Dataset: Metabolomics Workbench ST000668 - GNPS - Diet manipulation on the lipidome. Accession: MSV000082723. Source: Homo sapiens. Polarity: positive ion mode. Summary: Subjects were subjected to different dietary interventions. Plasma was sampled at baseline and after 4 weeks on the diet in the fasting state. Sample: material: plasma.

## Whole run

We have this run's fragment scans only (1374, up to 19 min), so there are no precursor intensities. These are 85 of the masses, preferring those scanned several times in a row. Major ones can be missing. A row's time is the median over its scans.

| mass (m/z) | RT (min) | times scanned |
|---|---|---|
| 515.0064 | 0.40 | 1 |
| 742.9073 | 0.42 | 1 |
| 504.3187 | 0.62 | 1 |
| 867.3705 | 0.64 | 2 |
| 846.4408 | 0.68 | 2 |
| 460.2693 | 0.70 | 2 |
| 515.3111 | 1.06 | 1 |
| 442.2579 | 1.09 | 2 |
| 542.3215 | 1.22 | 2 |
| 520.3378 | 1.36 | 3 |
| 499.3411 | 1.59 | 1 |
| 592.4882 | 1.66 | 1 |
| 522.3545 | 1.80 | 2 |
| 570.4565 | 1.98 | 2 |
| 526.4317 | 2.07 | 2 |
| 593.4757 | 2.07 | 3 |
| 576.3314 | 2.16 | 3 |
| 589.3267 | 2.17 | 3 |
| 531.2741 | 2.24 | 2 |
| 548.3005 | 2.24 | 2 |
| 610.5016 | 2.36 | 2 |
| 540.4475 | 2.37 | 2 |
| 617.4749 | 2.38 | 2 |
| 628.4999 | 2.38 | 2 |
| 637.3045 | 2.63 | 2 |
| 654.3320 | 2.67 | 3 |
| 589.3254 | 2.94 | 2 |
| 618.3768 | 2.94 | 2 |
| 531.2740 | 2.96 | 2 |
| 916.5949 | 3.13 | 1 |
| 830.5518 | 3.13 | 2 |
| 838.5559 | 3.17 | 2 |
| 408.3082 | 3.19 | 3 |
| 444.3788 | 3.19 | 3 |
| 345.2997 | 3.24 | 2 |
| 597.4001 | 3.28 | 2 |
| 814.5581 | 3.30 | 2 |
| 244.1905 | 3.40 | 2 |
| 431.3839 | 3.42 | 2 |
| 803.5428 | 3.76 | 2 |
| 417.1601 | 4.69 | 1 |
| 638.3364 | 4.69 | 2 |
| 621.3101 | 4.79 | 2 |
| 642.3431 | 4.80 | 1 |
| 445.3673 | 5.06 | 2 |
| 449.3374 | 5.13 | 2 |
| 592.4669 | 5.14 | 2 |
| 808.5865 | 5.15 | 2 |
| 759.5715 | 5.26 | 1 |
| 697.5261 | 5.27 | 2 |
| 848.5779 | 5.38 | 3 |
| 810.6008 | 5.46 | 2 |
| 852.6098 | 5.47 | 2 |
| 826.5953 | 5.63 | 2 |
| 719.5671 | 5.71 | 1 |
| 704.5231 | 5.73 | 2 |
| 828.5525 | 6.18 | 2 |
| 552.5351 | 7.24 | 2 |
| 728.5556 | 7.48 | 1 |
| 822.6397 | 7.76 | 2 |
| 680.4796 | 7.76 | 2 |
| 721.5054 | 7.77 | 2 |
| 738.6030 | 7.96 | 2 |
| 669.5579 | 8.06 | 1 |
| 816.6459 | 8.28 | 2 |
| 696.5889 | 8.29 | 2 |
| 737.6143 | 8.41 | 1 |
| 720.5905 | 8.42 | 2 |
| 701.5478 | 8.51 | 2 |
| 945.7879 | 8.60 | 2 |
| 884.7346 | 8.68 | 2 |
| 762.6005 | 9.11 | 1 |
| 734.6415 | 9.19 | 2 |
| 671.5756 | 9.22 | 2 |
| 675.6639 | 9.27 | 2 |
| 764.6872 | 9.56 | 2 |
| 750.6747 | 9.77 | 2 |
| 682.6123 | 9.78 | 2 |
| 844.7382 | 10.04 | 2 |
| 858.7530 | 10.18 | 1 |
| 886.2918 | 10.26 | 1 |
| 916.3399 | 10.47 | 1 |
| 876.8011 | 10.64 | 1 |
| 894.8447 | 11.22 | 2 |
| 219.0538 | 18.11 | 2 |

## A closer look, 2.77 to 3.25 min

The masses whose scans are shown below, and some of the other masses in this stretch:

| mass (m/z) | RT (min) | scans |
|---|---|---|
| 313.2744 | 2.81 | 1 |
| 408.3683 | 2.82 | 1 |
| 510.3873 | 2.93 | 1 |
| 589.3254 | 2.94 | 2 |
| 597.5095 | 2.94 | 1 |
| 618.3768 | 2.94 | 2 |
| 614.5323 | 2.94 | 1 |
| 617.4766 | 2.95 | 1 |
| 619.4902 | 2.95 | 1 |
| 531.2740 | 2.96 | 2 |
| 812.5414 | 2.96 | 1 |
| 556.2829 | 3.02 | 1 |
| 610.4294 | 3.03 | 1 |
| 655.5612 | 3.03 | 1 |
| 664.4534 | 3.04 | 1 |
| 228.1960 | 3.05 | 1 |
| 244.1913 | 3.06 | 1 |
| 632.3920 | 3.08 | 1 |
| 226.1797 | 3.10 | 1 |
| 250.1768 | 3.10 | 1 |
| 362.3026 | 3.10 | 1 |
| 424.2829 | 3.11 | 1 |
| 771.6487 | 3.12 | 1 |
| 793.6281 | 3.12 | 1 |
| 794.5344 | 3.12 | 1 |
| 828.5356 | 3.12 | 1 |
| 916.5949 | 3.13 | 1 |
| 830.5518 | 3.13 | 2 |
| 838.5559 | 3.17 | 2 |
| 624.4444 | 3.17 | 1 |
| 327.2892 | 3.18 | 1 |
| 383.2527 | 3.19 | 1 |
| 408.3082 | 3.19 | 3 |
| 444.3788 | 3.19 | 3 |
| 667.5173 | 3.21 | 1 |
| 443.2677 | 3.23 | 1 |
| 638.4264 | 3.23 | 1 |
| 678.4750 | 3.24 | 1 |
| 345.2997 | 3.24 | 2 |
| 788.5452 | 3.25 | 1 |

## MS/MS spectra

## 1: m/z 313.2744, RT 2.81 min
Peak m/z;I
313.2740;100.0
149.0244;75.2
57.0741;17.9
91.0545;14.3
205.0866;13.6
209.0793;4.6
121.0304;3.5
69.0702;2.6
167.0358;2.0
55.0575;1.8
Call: Best ion formula, uncertain: C19H37O3+. Possibly formed in the source.

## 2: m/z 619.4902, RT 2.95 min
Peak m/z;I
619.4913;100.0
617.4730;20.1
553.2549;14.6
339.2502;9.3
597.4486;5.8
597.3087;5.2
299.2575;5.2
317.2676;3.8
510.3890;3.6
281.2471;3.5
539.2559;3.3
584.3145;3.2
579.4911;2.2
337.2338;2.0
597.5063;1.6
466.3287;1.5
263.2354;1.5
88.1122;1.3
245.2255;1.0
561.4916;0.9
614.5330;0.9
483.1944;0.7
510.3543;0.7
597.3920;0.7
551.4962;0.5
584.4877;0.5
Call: Best ion formula, uncertain: C36H68NaO6+. This ion alone may not settle the call.

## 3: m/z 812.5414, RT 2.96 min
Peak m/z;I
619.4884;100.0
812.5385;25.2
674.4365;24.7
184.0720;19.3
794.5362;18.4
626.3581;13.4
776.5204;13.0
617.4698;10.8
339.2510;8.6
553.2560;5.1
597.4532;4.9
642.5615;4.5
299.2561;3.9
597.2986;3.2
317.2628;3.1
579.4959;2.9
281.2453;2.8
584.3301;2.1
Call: Best ion formula, uncertain: C44H79NO10P+. A better scan would help confirm this. (p = 0.71).
Annotated peaks:
- 812.5385: C44H79NO10P+ precursor
- 794.5362: C44H77NO9P+ (H2O lost)
- 776.5204: C44H75NO8P+ (2 H2O lost)
- 674.4365: C35H65NO9P+ (C9H14O lost)
- 626.3581: C33H55O9P+•
- 617.4698: C38H66O4P+ (C6H13NO6 lost)
- 339.2510: C20H35O4+
- 184.0720: C5H15NO4P+

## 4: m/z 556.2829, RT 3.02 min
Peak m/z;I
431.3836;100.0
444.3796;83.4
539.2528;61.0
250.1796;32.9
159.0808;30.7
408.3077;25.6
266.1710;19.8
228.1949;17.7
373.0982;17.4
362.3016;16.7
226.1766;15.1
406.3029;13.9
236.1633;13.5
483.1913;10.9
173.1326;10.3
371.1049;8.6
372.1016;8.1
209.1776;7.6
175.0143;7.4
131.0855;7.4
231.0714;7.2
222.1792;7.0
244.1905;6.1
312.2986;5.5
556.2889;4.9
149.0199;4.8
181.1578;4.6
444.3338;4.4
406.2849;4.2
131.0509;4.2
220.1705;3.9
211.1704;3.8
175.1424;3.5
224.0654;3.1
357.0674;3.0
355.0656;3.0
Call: Small ions: 173.1326 C13H17+, 131.0855 C10H11+.

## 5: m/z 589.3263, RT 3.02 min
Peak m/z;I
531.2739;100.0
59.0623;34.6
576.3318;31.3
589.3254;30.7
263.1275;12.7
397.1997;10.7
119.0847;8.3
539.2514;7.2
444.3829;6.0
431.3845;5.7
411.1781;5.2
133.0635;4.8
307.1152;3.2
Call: Best ion formula, uncertain: C35H45N2O6+. This ion alone may not settle the call. (p = 0.69).
Annotated peaks:
- 589.3254: C35H45N2O6+ precursor
- 531.2739: C33H39O6+ (C2H6N2 lost)
- 411.1781: C24H27O6+ (C11H18N2 lost)
- 397.1997: C24H29O5+ (C11H16N2O lost)
- 263.1275: C15H19O4+
- 133.0635: C9H9O+
- 119.0847: C9H11+

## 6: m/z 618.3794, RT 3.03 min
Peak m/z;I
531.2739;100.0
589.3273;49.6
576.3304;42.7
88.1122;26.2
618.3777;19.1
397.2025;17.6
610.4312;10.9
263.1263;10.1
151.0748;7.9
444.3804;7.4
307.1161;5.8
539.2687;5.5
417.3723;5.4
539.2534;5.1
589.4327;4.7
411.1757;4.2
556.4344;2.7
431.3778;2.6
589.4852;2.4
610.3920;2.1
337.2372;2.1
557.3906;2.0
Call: Neutral losses: C3H6 to 576.3304. Small ions: 88.1122 C5H14N+.

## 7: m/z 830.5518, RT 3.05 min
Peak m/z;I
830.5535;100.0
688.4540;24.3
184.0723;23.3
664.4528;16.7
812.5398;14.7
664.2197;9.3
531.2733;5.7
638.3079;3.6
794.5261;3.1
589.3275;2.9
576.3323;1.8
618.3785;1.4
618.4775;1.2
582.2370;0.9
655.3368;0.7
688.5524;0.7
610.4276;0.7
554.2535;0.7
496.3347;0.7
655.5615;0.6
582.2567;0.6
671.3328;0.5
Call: Best ion formula, uncertain: C44H81NO11P+. (p = 0.75).
Annotated peaks:
- 830.5535: C44H81NO11P+ precursor
- 812.5398: C44H79NO10P+ (H2O lost)
- 688.4540: C36H67NO9P+ (C8H14O2 lost)
- 618.3785: C31H57NO9P+
- 576.3323: C28H51NO9P+
- 531.2733: C26H44O9P+
- 184.0723: C5H15NO4P+

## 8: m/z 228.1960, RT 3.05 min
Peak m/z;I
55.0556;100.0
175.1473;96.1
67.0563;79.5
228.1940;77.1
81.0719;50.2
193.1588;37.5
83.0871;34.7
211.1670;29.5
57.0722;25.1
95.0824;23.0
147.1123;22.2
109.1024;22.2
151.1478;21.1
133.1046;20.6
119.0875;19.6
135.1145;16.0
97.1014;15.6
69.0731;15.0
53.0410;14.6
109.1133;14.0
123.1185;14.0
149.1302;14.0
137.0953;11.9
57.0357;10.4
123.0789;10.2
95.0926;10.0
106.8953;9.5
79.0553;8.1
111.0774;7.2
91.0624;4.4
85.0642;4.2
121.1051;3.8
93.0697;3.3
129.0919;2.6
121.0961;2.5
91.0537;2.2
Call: Composition C13H26NO2+; not identified further.

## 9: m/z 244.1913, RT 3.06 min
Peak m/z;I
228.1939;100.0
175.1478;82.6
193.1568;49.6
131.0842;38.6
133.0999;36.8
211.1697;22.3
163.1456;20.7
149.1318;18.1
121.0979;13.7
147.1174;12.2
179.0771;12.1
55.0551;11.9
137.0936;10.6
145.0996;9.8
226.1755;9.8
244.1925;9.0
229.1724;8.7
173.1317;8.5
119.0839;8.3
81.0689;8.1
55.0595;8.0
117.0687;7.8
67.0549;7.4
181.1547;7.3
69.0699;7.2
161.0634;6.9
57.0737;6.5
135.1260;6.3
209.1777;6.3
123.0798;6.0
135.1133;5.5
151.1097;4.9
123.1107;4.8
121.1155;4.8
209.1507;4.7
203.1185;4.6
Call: Composition C13H26NO3+; not identified further.

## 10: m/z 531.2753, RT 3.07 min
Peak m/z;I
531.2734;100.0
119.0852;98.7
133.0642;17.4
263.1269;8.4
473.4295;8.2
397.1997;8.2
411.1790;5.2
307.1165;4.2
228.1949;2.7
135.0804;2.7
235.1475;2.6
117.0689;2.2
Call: Small ions: 119.0852 C9H11+. Tentative formulas, best first: C33H39O6+ 0.32.

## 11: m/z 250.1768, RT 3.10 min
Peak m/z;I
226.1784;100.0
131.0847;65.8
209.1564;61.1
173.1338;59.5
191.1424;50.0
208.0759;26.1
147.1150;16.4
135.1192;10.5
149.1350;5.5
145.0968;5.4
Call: Composition C13H25NNaO2+; not identified further. This ion alone may not settle the call.

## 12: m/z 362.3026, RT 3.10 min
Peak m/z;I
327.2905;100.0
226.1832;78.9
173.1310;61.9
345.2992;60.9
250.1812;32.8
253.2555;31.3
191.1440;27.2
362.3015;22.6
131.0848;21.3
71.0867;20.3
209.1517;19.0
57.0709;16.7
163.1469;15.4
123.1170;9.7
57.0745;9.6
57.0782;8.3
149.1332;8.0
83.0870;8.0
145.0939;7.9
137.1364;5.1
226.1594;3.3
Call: Small ions: 149.1332 C11H17+, 123.1170 C9H15+, 71.0867 C5H11+, 57.0709 C4H9+.

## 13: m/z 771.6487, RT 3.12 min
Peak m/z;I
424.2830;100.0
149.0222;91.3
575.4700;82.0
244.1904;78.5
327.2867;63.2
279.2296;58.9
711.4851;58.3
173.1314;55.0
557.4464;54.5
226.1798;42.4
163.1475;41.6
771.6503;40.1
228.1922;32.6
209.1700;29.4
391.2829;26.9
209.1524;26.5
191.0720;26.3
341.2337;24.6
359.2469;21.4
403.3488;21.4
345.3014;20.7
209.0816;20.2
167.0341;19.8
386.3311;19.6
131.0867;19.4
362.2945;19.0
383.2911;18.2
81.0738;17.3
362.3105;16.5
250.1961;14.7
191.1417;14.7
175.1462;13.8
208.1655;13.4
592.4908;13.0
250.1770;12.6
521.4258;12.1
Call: Best ion formula, uncertain: C49H87O6+. (p = 0.53).
Annotated peaks:
- 771.6503: C49H87O6+ precursor
- 575.4700: C36H63O5+ (C13H24O lost)
- 424.2830: C24H40O6+•
- 391.2829: C24H39O4+
- 362.2945: C27H38+•
- 345.3014: C20H41O4+
- 341.2337: C19H33O5+
- 327.2867: C20H39O3+
- 279.2296: C18H31O2+
- 209.1524: C13H21O2+
- 209.0816: C11H13O4+
- 191.1417: C13H19O+
- 173.1314: C13H17+
- 167.0341: C8H7O4+
- 163.1475: C12H19+
- 149.0222: C8H5O3+

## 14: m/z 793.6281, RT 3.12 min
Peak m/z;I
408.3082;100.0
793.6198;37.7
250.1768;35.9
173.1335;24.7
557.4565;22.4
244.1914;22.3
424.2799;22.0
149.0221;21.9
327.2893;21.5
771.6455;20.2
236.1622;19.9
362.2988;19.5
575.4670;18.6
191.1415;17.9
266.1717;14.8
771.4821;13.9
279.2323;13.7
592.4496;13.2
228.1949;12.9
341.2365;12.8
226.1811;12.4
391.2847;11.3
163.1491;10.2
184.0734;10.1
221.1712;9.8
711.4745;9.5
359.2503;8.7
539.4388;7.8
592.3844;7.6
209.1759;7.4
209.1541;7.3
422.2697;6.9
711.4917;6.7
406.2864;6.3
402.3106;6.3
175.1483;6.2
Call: Small ions: 173.1335 C13H17+, 163.1491 C12H19+.

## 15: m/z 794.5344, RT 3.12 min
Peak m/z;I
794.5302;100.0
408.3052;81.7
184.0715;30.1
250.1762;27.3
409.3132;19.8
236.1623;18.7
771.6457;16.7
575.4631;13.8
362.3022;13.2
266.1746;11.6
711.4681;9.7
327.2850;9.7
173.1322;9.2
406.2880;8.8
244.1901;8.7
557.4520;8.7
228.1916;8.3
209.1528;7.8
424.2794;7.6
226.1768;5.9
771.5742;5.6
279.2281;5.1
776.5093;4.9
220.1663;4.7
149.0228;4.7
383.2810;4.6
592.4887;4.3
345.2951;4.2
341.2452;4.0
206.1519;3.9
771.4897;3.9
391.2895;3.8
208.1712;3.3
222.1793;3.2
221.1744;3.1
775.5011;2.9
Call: Best ion formula, uncertain: C44H77NO9P+. This ion alone may not settle the call. (p = 0.52).
Annotated peaks:
- 794.5302: C44H77NO9P+ precursor
- 575.4631: C36H63O5+
- 424.2794: C20H43NO6P+
- 266.1746: C15H24NO3+
- 244.1901: C13H26NO3+
- 209.1528: C13H21O2+
- 173.1322: C13H17+
- 149.0228: C8H5O3+

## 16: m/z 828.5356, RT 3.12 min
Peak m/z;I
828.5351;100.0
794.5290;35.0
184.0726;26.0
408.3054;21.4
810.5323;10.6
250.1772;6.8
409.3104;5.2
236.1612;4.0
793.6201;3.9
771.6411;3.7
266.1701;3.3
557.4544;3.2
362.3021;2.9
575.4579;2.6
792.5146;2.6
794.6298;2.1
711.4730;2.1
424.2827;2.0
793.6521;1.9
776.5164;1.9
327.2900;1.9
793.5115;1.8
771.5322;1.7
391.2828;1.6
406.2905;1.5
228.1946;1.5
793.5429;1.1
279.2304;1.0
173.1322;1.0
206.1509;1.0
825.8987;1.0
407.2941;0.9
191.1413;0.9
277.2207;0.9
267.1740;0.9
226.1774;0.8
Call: Best ion formula, uncertain: C44H79NO11P+. (p = 0.55). Likely class: Glycerophospholipids.
Annotated peaks:
- 828.5351: C44H79NO11P+ precursor
- 810.5323: C44H77NO10P+ (H2O lost)
- 792.5146: C44H75NO9P+ (2 H2O lost)
- 711.4730: C43H68O6P+
- 575.4579: C36H64O3P+
- 557.4544: C36H61O4+
- 391.2828: C24H39O4+
- 327.2900: C20H39O3+
- 228.1946: C13H26NO2+
- 184.0726: C5H15NO4P+

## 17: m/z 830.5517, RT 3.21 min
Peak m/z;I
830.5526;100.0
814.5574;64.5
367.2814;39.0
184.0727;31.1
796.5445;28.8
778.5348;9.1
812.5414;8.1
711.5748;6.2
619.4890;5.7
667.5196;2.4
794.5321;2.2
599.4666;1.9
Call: Best ion formula, uncertain: C44H81NO11P+.

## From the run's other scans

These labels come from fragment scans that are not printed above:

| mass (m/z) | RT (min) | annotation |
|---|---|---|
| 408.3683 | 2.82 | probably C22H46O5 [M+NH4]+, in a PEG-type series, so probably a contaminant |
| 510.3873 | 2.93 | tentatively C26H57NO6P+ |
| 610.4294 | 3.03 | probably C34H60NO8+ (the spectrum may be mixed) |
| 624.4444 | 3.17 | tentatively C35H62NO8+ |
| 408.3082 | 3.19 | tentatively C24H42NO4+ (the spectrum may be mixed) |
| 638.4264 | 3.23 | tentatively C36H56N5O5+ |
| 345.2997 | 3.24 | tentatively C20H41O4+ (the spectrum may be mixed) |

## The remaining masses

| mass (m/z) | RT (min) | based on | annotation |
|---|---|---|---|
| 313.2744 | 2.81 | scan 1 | tentatively C19H37O3+ |
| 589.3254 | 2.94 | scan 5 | tentatively C35H45N2O6+ |
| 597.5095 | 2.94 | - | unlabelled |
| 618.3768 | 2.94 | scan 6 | unlabelled |
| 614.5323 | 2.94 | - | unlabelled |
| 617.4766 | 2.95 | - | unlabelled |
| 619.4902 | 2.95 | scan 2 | tentatively C36H68NaO6+ |
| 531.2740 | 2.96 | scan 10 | unlabelled |
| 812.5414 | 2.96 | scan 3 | tentatively C44H79NO10P+ |
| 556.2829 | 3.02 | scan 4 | unlabelled |
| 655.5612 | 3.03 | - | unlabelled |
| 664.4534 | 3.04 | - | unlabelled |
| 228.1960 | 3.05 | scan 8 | probably C13H26NO2+ |
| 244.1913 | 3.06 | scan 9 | probably C13H26NO3+ |
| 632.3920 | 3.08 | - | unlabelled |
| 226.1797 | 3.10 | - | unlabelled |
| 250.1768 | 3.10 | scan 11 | probably C13H25NNaO2+ |
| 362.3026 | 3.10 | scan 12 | unlabelled |
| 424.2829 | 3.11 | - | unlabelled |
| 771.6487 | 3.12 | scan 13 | tentatively C49H87O6+ |
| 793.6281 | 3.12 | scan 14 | unlabelled |
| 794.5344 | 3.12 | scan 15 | tentatively C44H77NO9P+ |
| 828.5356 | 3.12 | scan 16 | tentatively C44H79NO11P+ |
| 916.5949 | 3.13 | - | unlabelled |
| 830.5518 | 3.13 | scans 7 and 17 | tentatively C44H81NO11P+ |
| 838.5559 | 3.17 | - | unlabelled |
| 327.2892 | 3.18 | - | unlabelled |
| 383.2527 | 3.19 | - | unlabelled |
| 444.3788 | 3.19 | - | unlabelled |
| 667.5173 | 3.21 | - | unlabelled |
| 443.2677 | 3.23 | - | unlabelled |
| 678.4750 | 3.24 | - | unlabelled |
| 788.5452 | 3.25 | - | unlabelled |